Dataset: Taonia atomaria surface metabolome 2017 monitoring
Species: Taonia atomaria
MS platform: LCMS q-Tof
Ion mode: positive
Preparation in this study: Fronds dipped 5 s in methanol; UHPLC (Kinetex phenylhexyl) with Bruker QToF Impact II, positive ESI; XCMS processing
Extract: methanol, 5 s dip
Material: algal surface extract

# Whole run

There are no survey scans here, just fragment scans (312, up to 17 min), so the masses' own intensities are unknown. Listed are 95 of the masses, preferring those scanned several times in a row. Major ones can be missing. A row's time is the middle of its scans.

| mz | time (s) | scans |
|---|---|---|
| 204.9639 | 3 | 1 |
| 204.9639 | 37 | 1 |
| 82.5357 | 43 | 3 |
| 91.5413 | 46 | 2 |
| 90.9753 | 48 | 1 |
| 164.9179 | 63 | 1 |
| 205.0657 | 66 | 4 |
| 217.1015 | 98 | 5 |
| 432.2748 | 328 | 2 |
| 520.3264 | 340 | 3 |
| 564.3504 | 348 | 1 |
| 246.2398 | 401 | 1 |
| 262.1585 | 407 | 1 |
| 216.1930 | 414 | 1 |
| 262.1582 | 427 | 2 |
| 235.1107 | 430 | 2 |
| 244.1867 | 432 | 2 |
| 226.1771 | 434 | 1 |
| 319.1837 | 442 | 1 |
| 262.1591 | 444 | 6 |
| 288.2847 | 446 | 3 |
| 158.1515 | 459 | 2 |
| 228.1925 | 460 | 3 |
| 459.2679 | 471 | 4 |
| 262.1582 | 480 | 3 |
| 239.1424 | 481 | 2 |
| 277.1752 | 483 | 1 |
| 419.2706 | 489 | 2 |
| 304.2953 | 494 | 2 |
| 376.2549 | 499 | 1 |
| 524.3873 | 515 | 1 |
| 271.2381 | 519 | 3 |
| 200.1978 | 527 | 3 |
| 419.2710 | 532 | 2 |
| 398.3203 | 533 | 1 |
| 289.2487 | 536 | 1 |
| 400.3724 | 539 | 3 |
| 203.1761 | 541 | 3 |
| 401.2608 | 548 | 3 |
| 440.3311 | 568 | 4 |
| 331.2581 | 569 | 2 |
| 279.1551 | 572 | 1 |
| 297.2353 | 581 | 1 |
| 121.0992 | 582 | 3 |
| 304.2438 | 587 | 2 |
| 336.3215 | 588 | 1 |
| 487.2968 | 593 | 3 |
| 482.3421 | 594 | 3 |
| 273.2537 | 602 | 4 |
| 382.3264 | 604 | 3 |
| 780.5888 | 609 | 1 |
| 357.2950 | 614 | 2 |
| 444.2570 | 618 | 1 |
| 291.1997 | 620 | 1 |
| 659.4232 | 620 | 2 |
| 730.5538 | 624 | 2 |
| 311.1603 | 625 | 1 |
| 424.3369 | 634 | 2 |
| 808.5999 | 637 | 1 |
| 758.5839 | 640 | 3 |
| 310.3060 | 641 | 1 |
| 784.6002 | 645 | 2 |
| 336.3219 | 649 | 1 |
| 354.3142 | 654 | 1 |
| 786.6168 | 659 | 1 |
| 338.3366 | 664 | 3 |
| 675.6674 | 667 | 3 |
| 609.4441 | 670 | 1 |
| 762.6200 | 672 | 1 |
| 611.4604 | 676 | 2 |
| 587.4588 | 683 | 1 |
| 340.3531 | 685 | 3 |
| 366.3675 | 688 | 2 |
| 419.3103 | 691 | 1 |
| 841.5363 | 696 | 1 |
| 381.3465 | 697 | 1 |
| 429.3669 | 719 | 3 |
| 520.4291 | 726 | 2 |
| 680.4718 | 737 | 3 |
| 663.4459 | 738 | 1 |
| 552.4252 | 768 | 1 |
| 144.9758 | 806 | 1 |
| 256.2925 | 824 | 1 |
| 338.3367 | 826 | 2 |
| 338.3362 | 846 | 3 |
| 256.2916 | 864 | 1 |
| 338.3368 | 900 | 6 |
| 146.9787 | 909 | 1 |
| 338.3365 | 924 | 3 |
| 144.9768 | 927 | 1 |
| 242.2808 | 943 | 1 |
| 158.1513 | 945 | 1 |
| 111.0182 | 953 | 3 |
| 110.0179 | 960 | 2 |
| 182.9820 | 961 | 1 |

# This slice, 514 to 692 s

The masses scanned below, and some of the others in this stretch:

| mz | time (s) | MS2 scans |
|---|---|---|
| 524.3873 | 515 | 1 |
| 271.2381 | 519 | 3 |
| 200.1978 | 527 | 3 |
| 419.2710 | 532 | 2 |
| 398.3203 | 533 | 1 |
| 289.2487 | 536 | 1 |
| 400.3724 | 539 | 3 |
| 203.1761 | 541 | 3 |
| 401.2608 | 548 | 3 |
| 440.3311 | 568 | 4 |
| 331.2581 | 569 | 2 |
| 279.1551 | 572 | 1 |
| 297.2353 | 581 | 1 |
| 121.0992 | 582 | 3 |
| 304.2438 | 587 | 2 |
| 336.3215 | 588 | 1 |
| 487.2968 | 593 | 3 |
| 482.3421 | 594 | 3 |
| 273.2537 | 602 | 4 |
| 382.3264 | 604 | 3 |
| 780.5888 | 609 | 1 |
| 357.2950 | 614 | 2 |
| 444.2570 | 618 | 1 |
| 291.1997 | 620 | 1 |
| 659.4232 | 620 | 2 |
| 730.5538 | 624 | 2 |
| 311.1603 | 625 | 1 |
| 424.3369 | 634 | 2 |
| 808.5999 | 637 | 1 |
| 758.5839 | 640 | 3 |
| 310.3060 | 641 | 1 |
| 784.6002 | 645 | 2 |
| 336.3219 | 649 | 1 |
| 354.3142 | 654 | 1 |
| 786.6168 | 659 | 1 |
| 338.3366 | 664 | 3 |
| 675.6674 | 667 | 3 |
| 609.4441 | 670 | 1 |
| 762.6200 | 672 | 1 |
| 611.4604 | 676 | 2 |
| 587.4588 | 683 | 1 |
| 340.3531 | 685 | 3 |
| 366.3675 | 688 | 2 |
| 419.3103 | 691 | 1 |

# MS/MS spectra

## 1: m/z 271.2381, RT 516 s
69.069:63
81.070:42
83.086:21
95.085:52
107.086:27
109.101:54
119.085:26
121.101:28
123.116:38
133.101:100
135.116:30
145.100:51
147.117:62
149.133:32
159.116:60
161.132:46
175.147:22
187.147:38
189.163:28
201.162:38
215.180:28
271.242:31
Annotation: Best ion formula, uncertain: C20H31+. Confidence 0.80.
Peaks:
271.242 C20H31+ precursor
215.180 C16H23+
189.163 C14H21+
187.147 C14H19+
175.147 C13H19+
161.132 C12H17+
159.116 C12H15+
149.133 C11H17+
147.117 C11H15+
145.100 C11H13+
133.101 C10H13+
123.116 C9H15+
121.101 C9H13+
119.085 C9H11+
109.101 C8H13+
107.086 C8H11+
95.085 C7H11+
83.086 C6H11+
81.070 C6H9+
69.069 C5H9+

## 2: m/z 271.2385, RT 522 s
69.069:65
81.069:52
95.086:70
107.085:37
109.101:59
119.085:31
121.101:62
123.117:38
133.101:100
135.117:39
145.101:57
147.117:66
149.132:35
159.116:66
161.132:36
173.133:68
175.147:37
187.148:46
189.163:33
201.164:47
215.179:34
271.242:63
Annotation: Ion formula C20H31+; adduct and structure open. A better scan would help confirm this. Confidence 0.90.
Peaks:
271.242 C20H31+ precursor
215.179 C16H23+
201.164 C15H21+
189.163 C14H21+
187.148 C14H19+
175.147 C13H19+
173.133 C13H17+
161.132 C12H17+
159.116 C12H15+
149.132 C11H17+
147.117 C11H15+
145.101 C11H13+
135.117 C10H15+
133.101 C10H13+
123.117 C9H15+
121.101 C9H13+
119.085 C9H11+
109.101 C8H13+
107.085 C8H11+
95.086 C7H11+
81.069 C6H9+
69.069 C5H9+

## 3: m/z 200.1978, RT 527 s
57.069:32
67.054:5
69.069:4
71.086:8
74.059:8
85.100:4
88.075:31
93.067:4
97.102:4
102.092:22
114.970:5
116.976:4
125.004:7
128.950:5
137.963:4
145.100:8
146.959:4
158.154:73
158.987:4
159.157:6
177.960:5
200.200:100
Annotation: Ion C12H26NO+, likely [M+H]+ of C12H25NO; structure open. Confidence 0.85.
Peaks:
200.200 C12H26NO+ precursor
158.154 C9H20NO+
102.092 C5H12NO+
97.102 C7H13+
88.075 C4H10NO+
85.100 C6H13+
71.086 C5H11+
69.069 C5H9+
67.054 C5H7+
57.069 C4H9+

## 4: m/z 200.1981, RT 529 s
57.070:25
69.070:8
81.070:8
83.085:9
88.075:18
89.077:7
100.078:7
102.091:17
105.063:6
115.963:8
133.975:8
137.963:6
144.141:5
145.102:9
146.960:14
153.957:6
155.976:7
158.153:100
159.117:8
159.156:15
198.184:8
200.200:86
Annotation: Ion C12H26NO+, likely [M+H]+ of C12H25NO; structure open. Confidence 0.85.
Peaks:
200.200 C12H26NO+ precursor
158.153 C9H20NO+
102.091 C5H12NO+
88.075 C4H10NO+
83.085 C6H11+
81.070 C6H9+
69.070 C5H9+
57.070 C4H9+

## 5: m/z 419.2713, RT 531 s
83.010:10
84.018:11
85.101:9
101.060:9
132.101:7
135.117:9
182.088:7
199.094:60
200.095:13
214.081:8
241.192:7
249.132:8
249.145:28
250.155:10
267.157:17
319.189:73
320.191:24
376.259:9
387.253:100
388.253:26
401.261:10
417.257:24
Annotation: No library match. No confident formula. Low-mass fragments fit 135.117 C10H15+, 101.060 C5H9O2+, 85.101 C6H13+.

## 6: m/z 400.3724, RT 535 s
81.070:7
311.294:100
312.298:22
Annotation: [M]+ of C24H50NO3; a weak lead is 2-hydroxyethyl-dimethyl-(2-octadecanoyloxyethyl)azanium, CCCCCCCCCCCCCCCCCC(=O)OCC[N+](C)(C)CCO or something close to it. Confidence 0.57.
Peaks:
311.294 C20H39O2+
81.070 C6H9+

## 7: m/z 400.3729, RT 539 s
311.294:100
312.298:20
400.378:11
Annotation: [M]+ of C24H50NO3; a weak lead is 2-hydroxyethyl-dimethyl-(2-octadecanoyloxyethyl)azanium, CCCCCCCCCCCCCCCCCC(=O)OCC[N+](C)(C)CCO or something close to it. Confidence 0.59.
Peaks:
400.378 C24H50NO3+ precursor
311.294 C20H39O2+

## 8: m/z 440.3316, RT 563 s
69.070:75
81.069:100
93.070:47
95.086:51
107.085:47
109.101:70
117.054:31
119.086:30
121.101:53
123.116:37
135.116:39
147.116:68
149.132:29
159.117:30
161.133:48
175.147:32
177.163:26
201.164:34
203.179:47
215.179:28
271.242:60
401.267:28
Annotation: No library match. Candidate ion formulas, none certain: C25H46NO5+, score 0.30; C29H46NS+, score 0.08. Low-mass fragments fit 161.133 C12H17+, 159.117 C12H15+, 149.132 C11H17+, 147.116 C11H15+, 135.116 C10H15+, 123.116 C9H15+, 121.101 C9H13+, 119.086 C9H11+, 117.054 C5H9O3+, 109.101 C8H13+, 107.085 C8H11+, 95.086 C7H11+, 93.070 C7H9+, 81.069 C6H9+, 69.070 C5H9+.

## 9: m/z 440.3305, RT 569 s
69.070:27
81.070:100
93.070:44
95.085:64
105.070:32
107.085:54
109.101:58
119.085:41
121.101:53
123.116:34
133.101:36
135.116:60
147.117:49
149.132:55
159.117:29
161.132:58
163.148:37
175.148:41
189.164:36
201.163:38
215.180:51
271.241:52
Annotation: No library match. Candidate ion formulas, none certain: C32H42N+, score 0.33. Low-mass fragments fit 163.148 C12H19+, 161.132 C12H17+, 159.117 C12H15+, 149.132 C11H17+, 147.117 C11H15+, 135.116 C10H15+, 133.101 C10H13+, 123.116 C9H15+, 121.101 C9H13+, 119.085 C9H11+, 109.101 C8H13+, 107.085 C8H11+, 105.070 C8H9+, 95.085 C7H11+, 93.070 C7H9+, 81.070 C6H9+, 69.070 C5H9+.

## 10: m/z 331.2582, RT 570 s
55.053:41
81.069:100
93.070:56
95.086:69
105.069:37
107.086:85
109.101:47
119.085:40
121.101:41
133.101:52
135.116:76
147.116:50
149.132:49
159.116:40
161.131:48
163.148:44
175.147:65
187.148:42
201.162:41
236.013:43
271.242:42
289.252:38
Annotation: Ion C22H35O2+, likely [M+H]+ of C22H34O2; structure open. Confidence 0.81.
Peaks:
289.252 C20H33O+
271.242 C20H31+
201.162 C15H21+
187.148 C14H19+
175.147 C13H19+
163.148 C12H19+
161.131 C12H17+
149.132 C11H17+
147.116 C11H15+
135.116 C10H15+
133.101 C10H13+
121.101 C9H13+
119.085 C9H11+
109.101 C8H13+
107.086 C8H11+
105.069 C8H9+
95.086 C7H11+
93.070 C7H9+
81.069 C6H9+
55.053 C4H7+

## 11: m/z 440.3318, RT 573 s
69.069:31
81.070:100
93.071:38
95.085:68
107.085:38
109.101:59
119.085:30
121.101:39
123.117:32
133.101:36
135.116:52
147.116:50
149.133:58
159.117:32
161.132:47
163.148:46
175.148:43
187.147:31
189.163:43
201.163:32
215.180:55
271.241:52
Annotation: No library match. Candidate ion formulas, none certain: C25H46NO5+, score 0.42; C29H46NS+, score 0.11. Low-mass fragments fit 163.148 C12H19+, 161.132 C12H17+, 159.117 C12H15+, 149.133 C11H17+, 147.116 C11H15+, 135.116 C10H15+, 133.101 C10H13+, 123.117 C9H15+, 121.101 C9H13+, 119.085 C9H11+, 109.101 C8H13+, 107.085 C8H11+, 95.085 C7H11+, 93.071 C7H9+, 81.070 C6H9+, 69.069 C5H9+.

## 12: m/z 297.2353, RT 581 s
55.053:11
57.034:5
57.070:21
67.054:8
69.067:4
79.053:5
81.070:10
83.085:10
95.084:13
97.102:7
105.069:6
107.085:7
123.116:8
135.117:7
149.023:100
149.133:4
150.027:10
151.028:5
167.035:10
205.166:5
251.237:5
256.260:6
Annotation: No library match. No confident formula. Low-mass fragments fit 135.117 C10H15+, 123.116 C9H15+, 107.085 C8H11+, 97.102 C7H13+, 83.085 C6H11+, 81.070 C6H9+, 67.054 C5H7+, 57.070 C4H9+, 57.034 C3H5O+.

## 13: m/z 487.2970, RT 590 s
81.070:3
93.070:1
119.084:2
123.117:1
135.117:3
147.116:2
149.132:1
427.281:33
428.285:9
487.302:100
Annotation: Ion C27H44NaO6+, likely [M+Na]+ of C27H44O6; structure open. Confidence 0.80. Likely class: Prenol lipids. This ion alone may not settle the call.
Peaks:
487.302 C27H44NaO6+ precursor
427.281 C25H40NaO4+
149.132 C11H17+
147.116 C11H15+
135.117 C10H15+
123.117 C9H15+
93.070 C7H9+
81.070 C6H9+

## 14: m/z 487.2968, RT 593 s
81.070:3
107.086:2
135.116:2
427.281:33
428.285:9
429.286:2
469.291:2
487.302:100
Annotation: Best ion formula, uncertain: C27H44NaO6+. This ion alone may not settle the call. Confidence 0.73.
Peaks:
487.302 C27H44NaO6+ precursor
469.291 C27H42NaO5+
427.281 C25H40NaO4+
135.116 C10H15+
107.086 C8H11+
81.070 C6H9+

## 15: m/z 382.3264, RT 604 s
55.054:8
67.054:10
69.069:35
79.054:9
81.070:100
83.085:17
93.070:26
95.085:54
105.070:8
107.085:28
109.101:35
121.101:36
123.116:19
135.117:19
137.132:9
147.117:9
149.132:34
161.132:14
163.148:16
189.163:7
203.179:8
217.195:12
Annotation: Ion C23H44NO3+, likely [M+NH4]+ of C23H40O3; structure open. Confidence 0.86. Likely class: Prenol lipids.
Peaks:
203.179 C15H23+
189.163 C14H21+
163.148 C12H19+
161.132 C12H17+
149.132 C11H17+
147.117 C11H15+
137.132 C10H17+
135.117 C10H15+
123.116 C9H15+
121.101 C9H13+
109.101 C8H13+
107.085 C8H11+
105.070 C8H9+
95.085 C7H11+
93.070 C7H9+
83.085 C6H11+
81.070 C6H9+
79.054 C6H7+
69.069 C5H9+
67.054 C5H7+
55.054 C4H7+

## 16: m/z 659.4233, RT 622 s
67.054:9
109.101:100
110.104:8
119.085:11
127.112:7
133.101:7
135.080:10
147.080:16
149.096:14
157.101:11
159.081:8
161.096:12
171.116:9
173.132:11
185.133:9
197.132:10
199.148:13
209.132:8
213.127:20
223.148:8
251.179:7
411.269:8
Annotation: [M+H]+ of C42H58O6, probably Fucoxanthin, CC(=O)OC1CC(C)(C)C(=C=CC(C)=CC=CC(C)=CC=CC=C(C)C=CC=C(C)C(=O)CC23OC2(C)CC(O)CC3(C)C)C(C)(O)C1. Confidence 0.86. Likely class: Prenol lipids.
Chance of each structure for C42H58O6 [M+H]+:
Fucoxanthin, CC(=O)OC1CC(C)(C)C(=C=CC(C)=CC=CC(C)=CC=CC=C(C)C=CC=C(C)C(=O)CC23OC2(C)CC(O)CC3(C)C)C(C)(O)C1, p=0.86
none of these, p=0.14
Peaks:
411.269 C30H35O+
251.179 C19H23+
223.148 C17H19+
213.127 C15H17O+
209.132 C16H17+
199.148 C15H19+
197.132 C15H17+
185.133 C14H17+
173.132 C13H17+
171.116 C13H15+
161.096 C11H13O+
159.081 C11H11O+
157.101 C12H13+
149.096 C10H13O+
147.080 C10H11O+
135.080 C9H11O+
133.101 C10H13+
127.112 C8H15O+
119.085 C9H11+
109.101 C8H13+
67.054 C5H7+

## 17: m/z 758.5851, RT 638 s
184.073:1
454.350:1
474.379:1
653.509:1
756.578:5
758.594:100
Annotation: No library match. Candidate ion formulas, none certain: C46H80NO7+, score 0.55. Top candidate: [M+H]+ of C46H79NO7. If C46H80NO7+: assigned ions: 653.509 C42H69O5+, 474.379 C26H52NO6+, 454.350 C26H48NO5+.

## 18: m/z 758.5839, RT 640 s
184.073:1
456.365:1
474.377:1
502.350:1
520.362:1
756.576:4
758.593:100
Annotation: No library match. Candidate ion formulas, none certain: C46H80NO7+, score 0.32.

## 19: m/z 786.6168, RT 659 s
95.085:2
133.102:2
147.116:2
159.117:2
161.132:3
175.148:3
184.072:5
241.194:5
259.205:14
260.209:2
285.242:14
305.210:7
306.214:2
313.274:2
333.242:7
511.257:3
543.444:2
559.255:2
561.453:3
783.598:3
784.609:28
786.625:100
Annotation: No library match. No confident formula. Low-mass fragments fit 161.132 C12H17+, 159.117 C12H15+, 147.116 C11H15+, 133.102 C10H13+, 95.085 C7H11+.

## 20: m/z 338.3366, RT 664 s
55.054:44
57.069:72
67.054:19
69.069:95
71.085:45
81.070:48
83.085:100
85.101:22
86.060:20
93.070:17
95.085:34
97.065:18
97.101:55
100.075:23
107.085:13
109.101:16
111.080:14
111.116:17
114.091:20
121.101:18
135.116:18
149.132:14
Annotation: A weak lead: FA 22:1 amide, C22H43NO, [M+H]+. Confidence 0.51.
Peaks:
149.132 C11H17+
135.116 C10H15+
121.101 C9H13+
114.091 C6H12NO+
111.116 C8H15+
111.080 C7H11O+
109.101 C8H13+
107.085 C8H11+
100.075 C5H10NO+
97.101 C7H13+
97.065 C6H9O+
95.085 C7H11+
93.070 C7H9+
86.060 C4H8NO+
85.101 C6H13+
83.085 C6H11+
81.070 C6H9+
71.085 C5H11+
69.069 C5H9+
67.054 C5H7+
57.069 C4H9+
55.054 C4H7+

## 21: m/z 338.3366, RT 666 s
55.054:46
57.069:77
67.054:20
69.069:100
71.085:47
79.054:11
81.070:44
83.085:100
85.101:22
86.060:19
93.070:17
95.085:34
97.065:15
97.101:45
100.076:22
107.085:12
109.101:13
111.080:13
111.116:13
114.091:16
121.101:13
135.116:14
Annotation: A weak lead: FA 22:1 amide, C22H43NO, [M+H]+. Confidence 0.51.
Peaks:
135.116 C10H15+
121.101 C9H13+
114.091 C6H12NO+
111.116 C8H15+
111.080 C7H11O+
109.101 C8H13+
107.085 C8H11+
100.076 C5H10NO+
97.101 C7H13+
97.065 C6H9O+
95.085 C7H11+
93.070 C7H9+
86.060 C4H8NO+
85.101 C6H13+
83.085 C6H11+
81.070 C6H9+
79.054 C6H7+
71.085 C5H11+
69.069 C5H9+
67.054 C5H7+
57.069 C4H9+
55.054 C4H7+

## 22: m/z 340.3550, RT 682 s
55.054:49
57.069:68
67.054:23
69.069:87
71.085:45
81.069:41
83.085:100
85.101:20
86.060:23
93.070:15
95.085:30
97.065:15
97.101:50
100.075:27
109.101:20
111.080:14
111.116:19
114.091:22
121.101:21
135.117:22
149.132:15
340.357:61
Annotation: Best ion formula, uncertain: C22H46NO+. Confidence 0.69.
Chance of each structure for C22H45NO [M+H]+:
Docosanamide, CCCCCCCCCCCCCCCCCCCCCC(N)=O, p=0.15
none of these, p=0.85
Peaks:
340.357 C22H46NO+ precursor
149.132 C11H17+
135.117 C10H15+
121.101 C9H13+
114.091 C6H12NO+
111.116 C8H15+
111.080 C7H11O+
109.101 C8H13+
100.075 C5H10NO+
97.101 C7H13+
97.065 C6H9O+
95.085 C7H11+
93.070 C7H9+
86.060 C4H8NO+
85.101 C6H13+
83.085 C6H11+
81.069 C6H9+
71.085 C5H11+
69.069 C5H9+
67.054 C5H7+
57.069 C4H9+
55.054 C4H7+

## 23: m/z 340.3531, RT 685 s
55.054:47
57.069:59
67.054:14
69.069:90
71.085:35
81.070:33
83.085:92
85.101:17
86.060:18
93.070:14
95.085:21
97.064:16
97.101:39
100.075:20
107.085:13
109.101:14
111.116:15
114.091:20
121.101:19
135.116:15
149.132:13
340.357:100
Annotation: Best ion formula, uncertain: C22H46NO+. Confidence 0.69.
Chance of each structure for C22H45NO [M+H]+:
Docosanamide, CCCCCCCCCCCCCCCCCCCCCC(N)=O, p=0.15
none of these, p=0.85
Peaks:
340.357 C22H46NO+ precursor
149.132 C11H17+
121.101 C9H13+
114.091 C6H12NO+
111.116 C8H15+
109.101 C8H13+
107.085 C8H11+
100.075 C5H10NO+
97.101 C7H13+
97.064 C6H9O+
95.085 C7H11+
93.070 C7H9+
86.060 C4H8NO+
85.101 C6H13+
83.085 C6H11+
81.070 C6H9+
71.085 C5H11+
69.069 C5H9+
67.054 C5H7+
57.069 C4H9+
55.054 C4H7+

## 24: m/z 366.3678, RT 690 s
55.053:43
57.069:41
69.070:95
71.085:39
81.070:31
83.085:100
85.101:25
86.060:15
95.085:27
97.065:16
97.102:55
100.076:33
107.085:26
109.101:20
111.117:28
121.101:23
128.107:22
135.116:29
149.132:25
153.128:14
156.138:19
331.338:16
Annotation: Ion C24H48NO+, likely [M+H]+ of C24H47NO; structure open. Confidence 0.94. Likely class: Fatty Acyls.
Peaks:
156.138 C9H18NO+
153.128 C10H17O+
149.132 C11H17+
135.116 C10H15+
128.107 C7H14NO+
121.101 C9H13+
111.117 C8H15+
109.101 C8H13+
107.085 C8H11+
100.076 C5H10NO+
97.102 C7H13+
97.065 C6H9O+
95.085 C7H11+
86.060 C4H8NO+
85.101 C6H13+
83.085 C6H11+
81.070 C6H9+
71.085 C5H11+
69.070 C5H9+
57.069 C4H9+
55.053 C4H7+

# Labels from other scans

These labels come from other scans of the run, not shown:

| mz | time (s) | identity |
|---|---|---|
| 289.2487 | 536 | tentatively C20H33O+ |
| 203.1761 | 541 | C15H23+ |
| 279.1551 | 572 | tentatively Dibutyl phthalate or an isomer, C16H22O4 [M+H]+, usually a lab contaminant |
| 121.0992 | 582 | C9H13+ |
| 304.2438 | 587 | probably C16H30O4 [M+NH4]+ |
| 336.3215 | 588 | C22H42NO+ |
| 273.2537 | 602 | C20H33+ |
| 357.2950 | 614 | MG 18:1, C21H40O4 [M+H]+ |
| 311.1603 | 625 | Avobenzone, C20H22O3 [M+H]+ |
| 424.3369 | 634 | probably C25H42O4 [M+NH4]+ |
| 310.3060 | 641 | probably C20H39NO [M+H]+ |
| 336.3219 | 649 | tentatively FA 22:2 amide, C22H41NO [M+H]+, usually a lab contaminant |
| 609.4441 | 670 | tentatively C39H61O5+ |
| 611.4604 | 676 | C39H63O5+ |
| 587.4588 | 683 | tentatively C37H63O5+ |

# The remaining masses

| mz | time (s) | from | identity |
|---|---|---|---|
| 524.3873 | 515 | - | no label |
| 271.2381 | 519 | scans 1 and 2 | tentatively C20H31+ |
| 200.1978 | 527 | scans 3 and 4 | probably C12H25NO [M+H]+ |
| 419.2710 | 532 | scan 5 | no label |
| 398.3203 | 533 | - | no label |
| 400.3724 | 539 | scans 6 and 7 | tentatively 2-hydroxyethyl-dimethyl-(2-octadecanoyloxyethyl)azanium or an isomer, C24H50NO3 [M]+, usually a lab contaminant |
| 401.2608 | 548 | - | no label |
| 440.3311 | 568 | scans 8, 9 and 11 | no label |
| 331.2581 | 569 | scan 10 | probably C22H34O2 [M+H]+ |
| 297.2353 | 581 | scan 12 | no label |
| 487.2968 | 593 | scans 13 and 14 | probably C27H44O6 [M+Na]+ |
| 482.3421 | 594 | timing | probably [M+NH4]+ of the molecule that gives 487.2968 (C27H44O6) |
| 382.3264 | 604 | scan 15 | probably C23H40O3 [M+NH4]+ |
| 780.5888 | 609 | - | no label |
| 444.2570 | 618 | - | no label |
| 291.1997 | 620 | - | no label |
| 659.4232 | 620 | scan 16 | likely Fucoxanthin, C42H58O6 [M+H]+ |
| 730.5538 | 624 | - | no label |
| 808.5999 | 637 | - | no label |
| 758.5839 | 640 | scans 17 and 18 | no label |
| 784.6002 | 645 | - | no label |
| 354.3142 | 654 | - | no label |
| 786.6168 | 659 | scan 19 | no label |
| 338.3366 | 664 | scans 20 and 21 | tentatively FA 22:1 amide, C22H43NO [M+H]+, usually a lab contaminant |
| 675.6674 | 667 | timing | probably [2M+H]+ of the molecule that gives 338.3366 (tentatively FA 22:1 amide), usually a lab contaminant |
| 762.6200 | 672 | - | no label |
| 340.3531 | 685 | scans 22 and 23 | tentatively C22H46NO+ |
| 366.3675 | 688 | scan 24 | probably C24H47NO [M+H]+ |
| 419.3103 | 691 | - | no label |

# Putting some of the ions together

- At 593 s, 2 masses probably come from one molecule, C27H44O6: 487.2968 [M+Na]+ and 482.3421 [M+NH4]+.
- At 664 s, 2 masses probably come from one molecule, tentatively FA 22:1 amide (C22H43NO), usually a lab contaminant: 338.3366 [M+H]+ and 675.6674 [2M+H]+.